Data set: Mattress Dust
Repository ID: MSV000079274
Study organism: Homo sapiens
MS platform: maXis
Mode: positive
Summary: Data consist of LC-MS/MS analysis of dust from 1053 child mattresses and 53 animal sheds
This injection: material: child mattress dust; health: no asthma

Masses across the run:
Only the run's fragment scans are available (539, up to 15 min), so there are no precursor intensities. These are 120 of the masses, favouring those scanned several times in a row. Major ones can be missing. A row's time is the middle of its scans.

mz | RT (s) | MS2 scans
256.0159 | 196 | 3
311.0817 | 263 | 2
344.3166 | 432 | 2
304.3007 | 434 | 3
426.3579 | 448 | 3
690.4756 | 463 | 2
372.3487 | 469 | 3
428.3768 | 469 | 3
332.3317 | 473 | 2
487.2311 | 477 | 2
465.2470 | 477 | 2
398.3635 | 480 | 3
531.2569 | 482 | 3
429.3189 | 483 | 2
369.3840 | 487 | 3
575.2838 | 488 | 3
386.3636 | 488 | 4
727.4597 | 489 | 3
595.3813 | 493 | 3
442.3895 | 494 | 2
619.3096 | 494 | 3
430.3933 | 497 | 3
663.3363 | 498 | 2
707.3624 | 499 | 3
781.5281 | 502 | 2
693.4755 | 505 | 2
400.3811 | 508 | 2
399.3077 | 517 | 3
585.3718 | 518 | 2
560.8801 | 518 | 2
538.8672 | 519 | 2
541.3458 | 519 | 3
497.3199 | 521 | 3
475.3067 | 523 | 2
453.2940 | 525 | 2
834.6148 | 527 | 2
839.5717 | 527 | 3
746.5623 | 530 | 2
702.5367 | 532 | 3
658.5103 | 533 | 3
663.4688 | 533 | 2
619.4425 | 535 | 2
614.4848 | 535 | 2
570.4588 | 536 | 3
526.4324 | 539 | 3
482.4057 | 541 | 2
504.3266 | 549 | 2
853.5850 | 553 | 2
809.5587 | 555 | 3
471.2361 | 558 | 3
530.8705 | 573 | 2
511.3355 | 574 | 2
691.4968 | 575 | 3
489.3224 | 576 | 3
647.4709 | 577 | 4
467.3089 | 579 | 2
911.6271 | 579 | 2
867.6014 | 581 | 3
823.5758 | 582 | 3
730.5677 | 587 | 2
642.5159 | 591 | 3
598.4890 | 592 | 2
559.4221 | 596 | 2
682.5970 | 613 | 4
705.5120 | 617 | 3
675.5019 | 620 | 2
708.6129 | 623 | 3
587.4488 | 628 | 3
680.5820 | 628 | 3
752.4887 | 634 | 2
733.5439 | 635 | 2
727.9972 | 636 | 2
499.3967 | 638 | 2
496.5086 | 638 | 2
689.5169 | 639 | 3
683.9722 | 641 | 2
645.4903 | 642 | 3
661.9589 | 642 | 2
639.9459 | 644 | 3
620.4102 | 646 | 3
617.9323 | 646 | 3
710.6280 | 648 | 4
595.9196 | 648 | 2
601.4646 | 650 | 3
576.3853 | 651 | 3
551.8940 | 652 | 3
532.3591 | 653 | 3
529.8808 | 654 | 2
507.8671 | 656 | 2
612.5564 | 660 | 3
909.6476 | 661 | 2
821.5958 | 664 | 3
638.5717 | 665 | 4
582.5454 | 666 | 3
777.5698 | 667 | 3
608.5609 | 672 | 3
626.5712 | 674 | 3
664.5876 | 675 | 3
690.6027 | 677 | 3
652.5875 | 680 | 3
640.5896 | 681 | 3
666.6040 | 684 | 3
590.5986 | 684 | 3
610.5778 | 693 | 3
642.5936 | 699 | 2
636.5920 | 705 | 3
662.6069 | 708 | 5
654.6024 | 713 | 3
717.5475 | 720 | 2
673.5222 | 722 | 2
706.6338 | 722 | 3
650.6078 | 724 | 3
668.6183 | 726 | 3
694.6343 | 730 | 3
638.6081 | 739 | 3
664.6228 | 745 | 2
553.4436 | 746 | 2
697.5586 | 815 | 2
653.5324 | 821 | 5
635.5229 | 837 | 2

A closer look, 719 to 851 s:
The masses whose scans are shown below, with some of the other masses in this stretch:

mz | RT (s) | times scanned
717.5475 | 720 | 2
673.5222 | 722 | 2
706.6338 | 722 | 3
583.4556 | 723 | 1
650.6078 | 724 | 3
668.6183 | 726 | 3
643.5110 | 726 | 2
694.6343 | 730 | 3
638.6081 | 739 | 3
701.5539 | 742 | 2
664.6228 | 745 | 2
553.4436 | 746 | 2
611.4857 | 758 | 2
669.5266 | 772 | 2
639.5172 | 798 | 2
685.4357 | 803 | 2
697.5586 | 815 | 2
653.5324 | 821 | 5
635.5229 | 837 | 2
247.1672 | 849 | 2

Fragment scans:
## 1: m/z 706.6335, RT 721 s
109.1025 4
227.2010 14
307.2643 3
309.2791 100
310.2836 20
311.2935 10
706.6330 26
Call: Likely formula C44H84NO5 ([M]+, ion C44H84NO5+). (p = 0.76).
Assigned peaks: 706.6330: C44H84NO5+ (precursor); 311.2935: C20H39O2+; 309.2791: C20H37O2+; 227.2010: C14H27O2+
Structure candidates for C44H84NO5 [M]+, most likely first: CCCCCCCCC=CCCCCCCCC(=O)OCC[N+](C)(CCOC(=O)CCCCCCCC=CCCCCCCCC)CC(C)O: 9%; CCCCCCCCC=CCCCCCCCC(=O)OCC[N+](C)(CCOC)CCOC(=O)CCCCCCCC=CCCCCCCCC (in silico): 4%; CCCCCCCCC=CCCCCCCCC(=O)OCC[N+](C)(CCCO)CCOC(=O)CCCCCCCC=CCCCCCCCC (in silico): 4%; none of these: 83%

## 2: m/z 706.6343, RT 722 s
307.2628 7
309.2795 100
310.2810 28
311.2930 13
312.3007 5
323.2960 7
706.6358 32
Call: Likely formula C44H84NO5 ([M]+, ion C44H84NO5+). (p = 0.76).
Assigned peaks: 706.6358: C44H84NO5+ (precursor); 323.2960: C21H39O2+; 311.2930: C20H39O2+; 309.2795: C20H37O2+; 307.2628: C20H35O2+
Structure candidates for C44H84NO5 [M]+, most likely first: CCCCCCCCC=CCCCCCCCC(=O)OCC[N+](C)(CCOC(=O)CCCCCCCC=CCCCCCCCC)CC(C)O: 9%; CCCCCCCCC=CCCCCCCCC(=O)OCC[N+](C)(CCOC)CCOC(=O)CCCCCCCC=CCCCCCCCC (in silico): 4%; CCCCCCCCC=CCCCCCCCC(=O)OCC[N+](C)(CCCO)CCOC(=O)CCCCCCCC=CCCCCCCCC (in silico): 4%; none of these: 83%

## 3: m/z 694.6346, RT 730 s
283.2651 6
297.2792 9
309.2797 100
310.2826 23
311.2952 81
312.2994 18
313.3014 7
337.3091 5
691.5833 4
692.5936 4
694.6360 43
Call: Ion formula probably C43H84NO5+. (p = 0.59).
Assigned peaks: 694.6360: C43H84NO5+ (precursor); 337.3091: C22H41O2+; 311.2952: C20H39O2+; 309.2797: C20H37O2+; 297.2792: C19H37O2+; 283.2651: C18H35O2+
Structure candidates for C43H84NO5 [M]+, most likely first: CCCCCCCCC=CCCCCCCCC(=O)OCC[N+](C)(CCO)CCOC(=O)CCCCCCCCCCCCCCCCC: 48%; none of these: 52%

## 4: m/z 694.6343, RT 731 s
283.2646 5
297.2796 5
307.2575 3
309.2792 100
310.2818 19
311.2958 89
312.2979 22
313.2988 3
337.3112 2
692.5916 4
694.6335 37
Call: Ion formula probably C43H84NO5+. (p = 0.59).
Assigned peaks: 694.6335: C43H84NO5+ (precursor); 311.2958: C20H39O2+; 309.2792: C20H37O2+; 297.2796: C19H37O2+; 283.2646: C18H35O2+
Structure candidates for C43H84NO5 [M]+, most likely first: CCCCCCCCC=CCCCCCCCC(=O)OCC[N+](C)(CCO)CCOC(=O)CCCCCCCCCCCCCCCCC: 48%; none of these: 52%

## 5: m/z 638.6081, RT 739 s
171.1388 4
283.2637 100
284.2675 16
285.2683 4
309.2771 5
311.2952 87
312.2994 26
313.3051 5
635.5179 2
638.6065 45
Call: Ion formula probably C40H80NO4+. (p = 0.85).
Assigned peaks: 638.6065: C40H80NO4+ (precursor); 311.2952: C20H39O2+; 309.2771: C20H37O2+; 283.2637: C18H35O2+; 171.1388: C10H19O2+

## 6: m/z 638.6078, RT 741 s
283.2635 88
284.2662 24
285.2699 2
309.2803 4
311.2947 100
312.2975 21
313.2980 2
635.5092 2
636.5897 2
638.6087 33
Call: Ion formula probably C40H80NO4+. (p = 0.85).
Assigned peaks: 638.6087: C40H80NO4+ (precursor); 311.2947: C20H39O2+; 283.2635: C18H35O2+

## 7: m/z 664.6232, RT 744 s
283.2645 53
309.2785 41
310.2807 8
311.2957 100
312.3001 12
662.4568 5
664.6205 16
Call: Likely formula C42H82NO4 ([M]+, ion C42H82NO4+). This scan alone may not settle the call. (p = 0.70).
Assigned peaks: 664.6205: C42H82NO4+ (precursor); 311.2957: C20H39O2+; 309.2785: C20H37O2+; 283.2645: C18H35O2+
Structure candidates for C42H82NO4 [M]+, most likely first: CCCCCCCCC=CCCCCCCCC(=O)OCC[N+](C)(C)CCOC(=O)CCCCCCCCCCCCCCCCC (in silico): 10%; none of these: 90%

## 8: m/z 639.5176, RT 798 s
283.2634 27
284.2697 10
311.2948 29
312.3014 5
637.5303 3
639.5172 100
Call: Tentative formulas, best first: C38H71O7+ 0.26; C45H67O2+ 0.08. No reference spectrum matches.

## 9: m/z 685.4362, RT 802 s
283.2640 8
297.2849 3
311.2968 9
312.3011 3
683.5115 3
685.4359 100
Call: The ion is C42H63NaO4P+. Another ion of the same compound would help confirm this.

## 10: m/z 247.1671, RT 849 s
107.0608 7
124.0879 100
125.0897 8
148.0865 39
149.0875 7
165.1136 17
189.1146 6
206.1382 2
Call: Ion formula probably C12H19N6+. (p = 0.74).
Assigned peaks: 189.1146: C10H13N4+ loss of C2H6N2; 165.1136: C8H13N4+ loss of C4H6N2; 148.0865: C8H10N3+ loss of C4H9N3; 124.0879: C6H10N3+; 107.0608: C6H7N2+

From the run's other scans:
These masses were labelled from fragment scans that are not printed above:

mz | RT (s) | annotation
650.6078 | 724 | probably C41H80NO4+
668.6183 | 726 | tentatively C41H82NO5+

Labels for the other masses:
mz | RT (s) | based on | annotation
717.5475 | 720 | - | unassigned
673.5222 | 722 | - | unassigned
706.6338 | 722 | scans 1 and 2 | probably C44H84NO5 [M]+
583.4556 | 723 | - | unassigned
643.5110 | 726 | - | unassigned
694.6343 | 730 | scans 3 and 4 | tentatively C43H84NO5+
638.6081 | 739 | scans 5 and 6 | tentatively C40H80NO4+
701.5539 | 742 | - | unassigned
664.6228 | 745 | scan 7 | probably C42H82NO4 [M]+
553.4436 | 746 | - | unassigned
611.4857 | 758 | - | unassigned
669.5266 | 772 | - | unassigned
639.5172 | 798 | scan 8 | unassigned
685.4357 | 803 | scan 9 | probably C42H63NaO4P+
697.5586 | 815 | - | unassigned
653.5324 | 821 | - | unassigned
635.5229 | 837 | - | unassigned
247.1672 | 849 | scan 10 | tentatively C12H19N6+